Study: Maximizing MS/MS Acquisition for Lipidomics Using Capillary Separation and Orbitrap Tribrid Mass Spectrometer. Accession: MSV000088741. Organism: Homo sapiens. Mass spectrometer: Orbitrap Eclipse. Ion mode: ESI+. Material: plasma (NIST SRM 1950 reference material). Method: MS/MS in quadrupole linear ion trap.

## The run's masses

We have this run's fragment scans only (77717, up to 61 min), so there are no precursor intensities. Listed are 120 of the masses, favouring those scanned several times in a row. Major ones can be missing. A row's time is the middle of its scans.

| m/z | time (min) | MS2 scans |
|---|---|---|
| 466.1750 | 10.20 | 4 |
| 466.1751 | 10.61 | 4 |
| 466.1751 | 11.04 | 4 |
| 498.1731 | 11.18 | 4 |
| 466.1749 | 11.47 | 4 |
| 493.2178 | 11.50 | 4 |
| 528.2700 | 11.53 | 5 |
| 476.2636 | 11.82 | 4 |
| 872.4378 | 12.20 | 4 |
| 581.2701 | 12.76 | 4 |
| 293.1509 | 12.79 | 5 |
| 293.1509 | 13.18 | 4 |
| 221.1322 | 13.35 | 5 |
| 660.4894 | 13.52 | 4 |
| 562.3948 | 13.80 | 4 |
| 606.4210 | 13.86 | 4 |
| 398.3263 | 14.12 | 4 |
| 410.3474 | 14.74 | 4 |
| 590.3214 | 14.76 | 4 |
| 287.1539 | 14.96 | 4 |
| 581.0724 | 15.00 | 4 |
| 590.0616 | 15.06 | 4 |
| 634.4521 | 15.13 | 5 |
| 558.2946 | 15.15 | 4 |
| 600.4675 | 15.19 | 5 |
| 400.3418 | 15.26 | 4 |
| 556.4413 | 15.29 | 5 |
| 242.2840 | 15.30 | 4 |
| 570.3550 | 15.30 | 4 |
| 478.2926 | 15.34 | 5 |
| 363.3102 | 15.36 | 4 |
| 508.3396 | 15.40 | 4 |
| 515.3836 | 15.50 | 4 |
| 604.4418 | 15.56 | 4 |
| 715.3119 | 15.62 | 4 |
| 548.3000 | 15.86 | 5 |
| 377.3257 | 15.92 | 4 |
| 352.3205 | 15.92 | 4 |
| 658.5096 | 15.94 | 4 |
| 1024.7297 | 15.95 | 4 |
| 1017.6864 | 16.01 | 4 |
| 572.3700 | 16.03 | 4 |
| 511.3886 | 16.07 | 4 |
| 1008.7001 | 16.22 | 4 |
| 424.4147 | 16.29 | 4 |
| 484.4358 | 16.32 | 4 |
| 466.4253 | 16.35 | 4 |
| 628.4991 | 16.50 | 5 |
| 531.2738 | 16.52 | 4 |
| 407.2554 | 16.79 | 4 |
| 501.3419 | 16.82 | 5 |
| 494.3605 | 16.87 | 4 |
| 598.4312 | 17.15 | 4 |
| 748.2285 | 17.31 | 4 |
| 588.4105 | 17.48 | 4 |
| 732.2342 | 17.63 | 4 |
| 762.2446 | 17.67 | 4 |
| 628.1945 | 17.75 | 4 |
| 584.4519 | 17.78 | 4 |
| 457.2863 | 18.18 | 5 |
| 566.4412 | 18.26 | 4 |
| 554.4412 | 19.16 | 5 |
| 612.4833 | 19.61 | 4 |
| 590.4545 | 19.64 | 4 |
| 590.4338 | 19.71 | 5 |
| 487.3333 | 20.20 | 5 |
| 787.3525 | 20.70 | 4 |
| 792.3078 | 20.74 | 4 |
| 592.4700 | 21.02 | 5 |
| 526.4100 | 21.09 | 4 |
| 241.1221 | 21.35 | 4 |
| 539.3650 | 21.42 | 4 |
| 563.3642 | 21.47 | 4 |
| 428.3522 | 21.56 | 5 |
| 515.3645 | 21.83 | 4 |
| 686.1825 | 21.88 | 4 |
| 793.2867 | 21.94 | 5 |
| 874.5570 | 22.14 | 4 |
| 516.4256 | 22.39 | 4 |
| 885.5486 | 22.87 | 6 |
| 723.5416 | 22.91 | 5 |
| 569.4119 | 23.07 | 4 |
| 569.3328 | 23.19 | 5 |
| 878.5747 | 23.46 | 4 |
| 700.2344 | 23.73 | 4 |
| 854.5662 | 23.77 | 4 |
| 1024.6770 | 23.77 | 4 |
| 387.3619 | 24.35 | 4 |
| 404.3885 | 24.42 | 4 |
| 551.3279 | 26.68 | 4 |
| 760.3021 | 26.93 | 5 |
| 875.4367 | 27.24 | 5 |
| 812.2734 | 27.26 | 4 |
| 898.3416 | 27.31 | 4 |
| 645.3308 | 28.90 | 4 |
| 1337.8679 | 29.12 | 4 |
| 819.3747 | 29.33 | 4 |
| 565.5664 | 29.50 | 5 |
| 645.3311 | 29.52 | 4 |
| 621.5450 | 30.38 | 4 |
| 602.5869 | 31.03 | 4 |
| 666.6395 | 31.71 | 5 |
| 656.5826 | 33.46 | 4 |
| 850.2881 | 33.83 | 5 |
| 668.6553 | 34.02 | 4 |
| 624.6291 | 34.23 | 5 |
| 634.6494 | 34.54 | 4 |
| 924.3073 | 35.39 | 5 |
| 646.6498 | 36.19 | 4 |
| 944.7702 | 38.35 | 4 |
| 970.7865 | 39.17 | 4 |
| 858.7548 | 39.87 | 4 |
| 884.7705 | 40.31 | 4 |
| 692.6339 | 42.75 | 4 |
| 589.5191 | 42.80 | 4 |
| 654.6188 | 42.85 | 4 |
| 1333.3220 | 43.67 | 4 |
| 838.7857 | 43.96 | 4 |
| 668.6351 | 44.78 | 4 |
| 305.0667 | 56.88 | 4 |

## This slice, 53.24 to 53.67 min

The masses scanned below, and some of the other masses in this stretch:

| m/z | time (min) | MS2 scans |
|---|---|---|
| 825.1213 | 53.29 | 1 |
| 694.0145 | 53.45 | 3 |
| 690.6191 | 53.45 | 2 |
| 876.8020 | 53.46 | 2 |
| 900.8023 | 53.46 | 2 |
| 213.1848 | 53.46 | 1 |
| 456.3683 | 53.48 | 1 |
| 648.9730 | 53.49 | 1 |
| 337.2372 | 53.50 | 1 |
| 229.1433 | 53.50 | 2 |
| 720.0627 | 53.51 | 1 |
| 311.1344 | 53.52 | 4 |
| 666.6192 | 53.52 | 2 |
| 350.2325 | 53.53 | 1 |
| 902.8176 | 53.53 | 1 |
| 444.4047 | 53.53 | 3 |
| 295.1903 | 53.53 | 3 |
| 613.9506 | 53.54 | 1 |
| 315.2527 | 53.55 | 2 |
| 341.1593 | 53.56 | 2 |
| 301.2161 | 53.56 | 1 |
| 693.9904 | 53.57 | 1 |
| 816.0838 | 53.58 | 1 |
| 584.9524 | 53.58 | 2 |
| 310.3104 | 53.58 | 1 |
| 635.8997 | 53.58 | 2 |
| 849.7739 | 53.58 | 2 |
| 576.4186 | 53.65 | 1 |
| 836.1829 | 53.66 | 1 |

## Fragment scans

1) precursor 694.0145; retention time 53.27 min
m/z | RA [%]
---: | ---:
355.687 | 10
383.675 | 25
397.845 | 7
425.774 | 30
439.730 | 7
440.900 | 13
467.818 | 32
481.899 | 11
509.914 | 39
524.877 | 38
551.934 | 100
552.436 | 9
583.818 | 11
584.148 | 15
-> Reads as inorganic or metal-containing ion.

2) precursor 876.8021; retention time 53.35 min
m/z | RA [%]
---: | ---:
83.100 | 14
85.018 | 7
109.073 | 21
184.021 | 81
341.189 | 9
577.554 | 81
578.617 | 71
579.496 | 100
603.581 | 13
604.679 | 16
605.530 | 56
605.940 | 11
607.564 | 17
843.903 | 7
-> Tentative composition C55H106NO6+.

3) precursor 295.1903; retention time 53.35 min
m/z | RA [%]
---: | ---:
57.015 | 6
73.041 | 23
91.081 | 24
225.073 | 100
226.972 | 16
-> Tentative composition C17H27O4+. This ion alone may not settle the call. Some main peaks are unassigned, so the spectrum may be mixed.

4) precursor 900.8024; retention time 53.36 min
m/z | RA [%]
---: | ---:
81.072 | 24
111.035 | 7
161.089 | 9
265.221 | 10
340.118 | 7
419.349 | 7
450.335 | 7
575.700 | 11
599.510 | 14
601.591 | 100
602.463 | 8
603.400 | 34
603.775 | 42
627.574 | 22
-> Tentative composition C57H106NO6+.

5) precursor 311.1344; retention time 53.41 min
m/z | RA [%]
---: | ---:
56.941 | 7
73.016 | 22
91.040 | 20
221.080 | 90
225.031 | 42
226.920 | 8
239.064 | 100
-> Reads as siloxane background ion. A better scan would help confirm this.

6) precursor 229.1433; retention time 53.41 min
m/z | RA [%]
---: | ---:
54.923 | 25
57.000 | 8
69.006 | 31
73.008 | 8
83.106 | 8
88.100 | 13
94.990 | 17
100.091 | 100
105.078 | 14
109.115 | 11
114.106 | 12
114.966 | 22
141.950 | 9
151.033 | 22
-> Tentative composition C12H21O4+. This ion alone may not settle the call. Some main peaks are unassigned, so the spectrum may be mixed.

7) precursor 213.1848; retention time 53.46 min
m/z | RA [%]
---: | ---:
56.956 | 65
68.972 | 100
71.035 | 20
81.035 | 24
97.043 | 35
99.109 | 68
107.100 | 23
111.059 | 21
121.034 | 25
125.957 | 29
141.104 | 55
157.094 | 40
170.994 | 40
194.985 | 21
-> Tentative composition C13H25O2+. Some main peaks are unassigned, so the spectrum may be mixed.

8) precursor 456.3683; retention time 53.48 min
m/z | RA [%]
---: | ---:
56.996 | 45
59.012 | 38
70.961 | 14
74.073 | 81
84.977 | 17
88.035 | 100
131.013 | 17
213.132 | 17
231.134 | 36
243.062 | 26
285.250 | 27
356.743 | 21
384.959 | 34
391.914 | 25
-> Not annotated.

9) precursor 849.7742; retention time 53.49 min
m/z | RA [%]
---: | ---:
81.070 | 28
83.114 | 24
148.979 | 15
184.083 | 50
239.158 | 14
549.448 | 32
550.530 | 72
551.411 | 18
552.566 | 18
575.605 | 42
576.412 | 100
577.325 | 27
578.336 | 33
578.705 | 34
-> Tentative composition C53H102NO6+. The selected precursor is its M+1 isotope peak.

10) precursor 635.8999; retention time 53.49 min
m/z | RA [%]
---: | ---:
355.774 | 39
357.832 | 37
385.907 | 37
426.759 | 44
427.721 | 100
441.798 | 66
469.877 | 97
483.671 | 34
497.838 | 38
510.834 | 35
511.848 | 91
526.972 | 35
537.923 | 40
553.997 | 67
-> Reads as inorganic or metal-containing ion.

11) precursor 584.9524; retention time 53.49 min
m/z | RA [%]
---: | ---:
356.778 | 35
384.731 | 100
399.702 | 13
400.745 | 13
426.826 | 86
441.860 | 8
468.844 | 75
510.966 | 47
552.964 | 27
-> Reads as inorganic or metal-containing ion.

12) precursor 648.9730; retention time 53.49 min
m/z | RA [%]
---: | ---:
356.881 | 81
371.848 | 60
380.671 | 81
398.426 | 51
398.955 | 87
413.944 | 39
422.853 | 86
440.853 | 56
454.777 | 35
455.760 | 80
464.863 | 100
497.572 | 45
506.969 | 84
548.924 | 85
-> Reads as inorganic or metal-containing ion.

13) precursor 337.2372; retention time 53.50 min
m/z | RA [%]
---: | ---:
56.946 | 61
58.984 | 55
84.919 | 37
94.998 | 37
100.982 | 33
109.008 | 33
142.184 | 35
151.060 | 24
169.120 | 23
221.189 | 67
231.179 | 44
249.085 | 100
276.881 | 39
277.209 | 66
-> Tentative composition C20H33O4+. Some main peaks are unassigned, so the spectrum may be mixed.

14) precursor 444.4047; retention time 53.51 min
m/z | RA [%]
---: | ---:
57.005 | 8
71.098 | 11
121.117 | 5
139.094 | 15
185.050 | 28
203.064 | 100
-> Tentative composition C26H54NO4+. This ion alone may not settle the call. Some main peaks are unassigned, so the spectrum may be mixed.

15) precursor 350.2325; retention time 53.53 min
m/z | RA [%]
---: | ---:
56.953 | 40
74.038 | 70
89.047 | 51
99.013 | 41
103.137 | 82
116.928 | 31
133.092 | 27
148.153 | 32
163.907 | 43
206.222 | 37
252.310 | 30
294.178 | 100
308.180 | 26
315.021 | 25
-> Tentative composition C20H32NO4+. Some main peaks are unassigned, so the spectrum may be mixed.

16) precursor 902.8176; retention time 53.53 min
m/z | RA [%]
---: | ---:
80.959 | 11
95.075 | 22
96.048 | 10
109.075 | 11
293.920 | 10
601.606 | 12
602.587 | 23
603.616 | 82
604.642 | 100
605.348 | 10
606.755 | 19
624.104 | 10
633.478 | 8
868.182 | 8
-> Tentative composition C57H108NO6+.

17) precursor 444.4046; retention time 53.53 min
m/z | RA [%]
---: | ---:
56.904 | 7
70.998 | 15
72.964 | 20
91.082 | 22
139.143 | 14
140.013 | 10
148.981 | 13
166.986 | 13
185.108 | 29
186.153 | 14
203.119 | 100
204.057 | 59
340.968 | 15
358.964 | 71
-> Tentative composition C26H54NO4+. Some main peaks are unassigned, so the spectrum may be mixed.

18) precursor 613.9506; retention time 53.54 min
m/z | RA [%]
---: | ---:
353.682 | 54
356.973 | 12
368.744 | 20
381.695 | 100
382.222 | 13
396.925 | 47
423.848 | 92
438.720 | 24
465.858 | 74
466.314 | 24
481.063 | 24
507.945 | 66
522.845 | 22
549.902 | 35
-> Reads as inorganic or metal-containing ion.

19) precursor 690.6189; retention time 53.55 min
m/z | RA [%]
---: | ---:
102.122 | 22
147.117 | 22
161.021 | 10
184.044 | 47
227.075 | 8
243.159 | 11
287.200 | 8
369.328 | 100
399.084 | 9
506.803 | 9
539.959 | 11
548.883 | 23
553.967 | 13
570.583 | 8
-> Tentative composition C47H80NO2+. Some main peaks are unassigned, so the spectrum may be mixed.

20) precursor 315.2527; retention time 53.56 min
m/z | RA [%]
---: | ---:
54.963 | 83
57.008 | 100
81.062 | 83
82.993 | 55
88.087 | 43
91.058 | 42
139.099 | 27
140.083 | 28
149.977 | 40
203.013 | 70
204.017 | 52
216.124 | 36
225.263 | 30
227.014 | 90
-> No annotation.

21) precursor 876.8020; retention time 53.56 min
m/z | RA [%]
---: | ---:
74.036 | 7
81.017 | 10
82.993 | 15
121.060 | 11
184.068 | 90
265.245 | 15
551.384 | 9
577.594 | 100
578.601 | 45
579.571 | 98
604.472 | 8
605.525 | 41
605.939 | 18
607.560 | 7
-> Tentative composition C55H106NO6+.

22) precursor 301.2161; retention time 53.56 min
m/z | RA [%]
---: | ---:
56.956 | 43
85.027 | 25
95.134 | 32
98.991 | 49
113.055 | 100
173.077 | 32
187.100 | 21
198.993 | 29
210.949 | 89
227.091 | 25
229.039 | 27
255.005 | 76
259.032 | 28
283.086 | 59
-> No confident match or formula.

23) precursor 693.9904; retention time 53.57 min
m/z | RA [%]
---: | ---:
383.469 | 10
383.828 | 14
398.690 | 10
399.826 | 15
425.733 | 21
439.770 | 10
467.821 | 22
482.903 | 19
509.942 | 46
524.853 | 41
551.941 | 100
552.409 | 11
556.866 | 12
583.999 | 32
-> Reads as inorganic or metal-containing ion.

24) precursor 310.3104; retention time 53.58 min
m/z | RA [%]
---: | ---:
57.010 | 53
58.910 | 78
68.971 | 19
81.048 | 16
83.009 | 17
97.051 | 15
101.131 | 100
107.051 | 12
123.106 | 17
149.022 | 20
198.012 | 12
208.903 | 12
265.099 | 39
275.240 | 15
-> Tentative composition C20H40NO+. Some main peaks are unassigned, so the spectrum may be mixed.

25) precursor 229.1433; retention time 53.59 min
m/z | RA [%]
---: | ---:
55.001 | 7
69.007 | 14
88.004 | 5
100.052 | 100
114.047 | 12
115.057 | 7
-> Tentative composition C12H21O4+. This ion alone may not settle the call.
Peak formulas, by exact mass:
114.047 C9H6+•

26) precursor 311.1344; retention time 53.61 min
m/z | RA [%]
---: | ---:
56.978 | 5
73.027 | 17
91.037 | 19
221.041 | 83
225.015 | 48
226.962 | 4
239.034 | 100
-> Reads as siloxane background ion. A better scan would help confirm this.

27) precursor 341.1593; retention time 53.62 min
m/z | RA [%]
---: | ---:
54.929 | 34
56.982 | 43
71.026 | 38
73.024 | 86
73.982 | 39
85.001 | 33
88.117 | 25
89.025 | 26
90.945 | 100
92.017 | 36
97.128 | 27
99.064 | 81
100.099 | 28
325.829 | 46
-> Unassigned.

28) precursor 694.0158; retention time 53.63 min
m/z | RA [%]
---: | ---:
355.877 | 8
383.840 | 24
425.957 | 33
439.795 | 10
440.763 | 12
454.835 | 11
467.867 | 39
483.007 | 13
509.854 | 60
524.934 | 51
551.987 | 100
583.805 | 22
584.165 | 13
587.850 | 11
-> Reads as inorganic or metal-containing ion.

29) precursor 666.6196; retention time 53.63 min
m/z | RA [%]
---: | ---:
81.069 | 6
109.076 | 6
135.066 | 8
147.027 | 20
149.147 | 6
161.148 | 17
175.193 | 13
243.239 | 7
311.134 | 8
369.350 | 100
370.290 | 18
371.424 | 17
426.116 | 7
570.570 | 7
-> CE 18:2, C45H76O2, [M+NH4]+; cholesteryl ester by its class-specific fragments.
Peak formulas, by exact mass:
81.069 C6H9+
369.350 C27H45+

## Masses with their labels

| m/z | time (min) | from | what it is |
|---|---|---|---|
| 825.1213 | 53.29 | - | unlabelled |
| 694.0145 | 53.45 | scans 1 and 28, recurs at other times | probably an inorganic or metal-containing ion (perhaps background, or a peak's tail) |
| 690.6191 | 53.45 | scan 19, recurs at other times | tentatively C47H80NO2+ (the spectrum may be mixed) (perhaps background, or a peak's tail) |
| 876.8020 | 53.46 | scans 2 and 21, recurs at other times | tentatively C55H106NO6+ (perhaps background, or a peak's tail) |
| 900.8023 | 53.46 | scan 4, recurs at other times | tentatively C57H106NO6+ (perhaps background, or a peak's tail) |
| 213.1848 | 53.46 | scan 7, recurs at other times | tentatively C13H25O2+ (the spectrum may be mixed) (perhaps background, or a peak's tail) |
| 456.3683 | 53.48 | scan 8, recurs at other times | unlabelled (perhaps background, or a peak's tail) |
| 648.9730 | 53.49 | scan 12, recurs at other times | probably an inorganic or metal-containing ion (perhaps background, or a peak's tail) |
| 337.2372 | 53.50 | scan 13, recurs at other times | tentatively C20H33O4+ (the spectrum may be mixed) (perhaps background, or a peak's tail) |
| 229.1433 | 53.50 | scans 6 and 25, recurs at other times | tentatively C12H21O4+ (the spectrum may be mixed) (perhaps background, or a peak's tail) |
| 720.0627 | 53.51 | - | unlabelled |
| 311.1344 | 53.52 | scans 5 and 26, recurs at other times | probably a siloxane background ion (perhaps background, or a peak's tail) |
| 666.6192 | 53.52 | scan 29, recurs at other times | CE 18:2, C45H76O2 [M+NH4]+ (perhaps background, or a peak's tail) |
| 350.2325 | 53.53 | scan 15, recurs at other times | tentatively C20H32NO4+ (the spectrum may be mixed) (perhaps background, or a peak's tail) |
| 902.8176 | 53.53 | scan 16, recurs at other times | tentatively C57H108NO6+ (perhaps background, or a peak's tail) |
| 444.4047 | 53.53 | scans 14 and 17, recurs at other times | tentatively C26H54NO4+ (the spectrum may be mixed) (perhaps background, or a peak's tail) |
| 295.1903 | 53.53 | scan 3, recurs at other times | tentatively C17H27O4+ (the spectrum may be mixed) (perhaps background, or a peak's tail) |
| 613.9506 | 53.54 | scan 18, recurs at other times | probably an inorganic or metal-containing ion (perhaps background, or a peak's tail) |
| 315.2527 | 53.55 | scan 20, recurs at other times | unlabelled (perhaps background, or a peak's tail) |
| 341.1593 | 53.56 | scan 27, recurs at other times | unlabelled (perhaps background, or a peak's tail) |
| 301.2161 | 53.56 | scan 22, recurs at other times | unlabelled (perhaps background, or a peak's tail) |
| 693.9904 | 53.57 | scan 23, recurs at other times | probably an inorganic or metal-containing ion (perhaps background, or a peak's tail) |
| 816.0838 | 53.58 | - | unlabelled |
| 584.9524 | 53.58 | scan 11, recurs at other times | probably an inorganic or metal-containing ion (perhaps background, or a peak's tail) |
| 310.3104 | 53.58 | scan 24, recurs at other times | tentatively C20H40NO+ (the spectrum may be mixed) (perhaps background, or a peak's tail) |
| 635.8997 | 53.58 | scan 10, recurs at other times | probably an inorganic or metal-containing ion (perhaps background, or a peak's tail) |
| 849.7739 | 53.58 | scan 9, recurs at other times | perhaps an isotope peak of C53H102NO6+ (perhaps background, or a peak's tail) |
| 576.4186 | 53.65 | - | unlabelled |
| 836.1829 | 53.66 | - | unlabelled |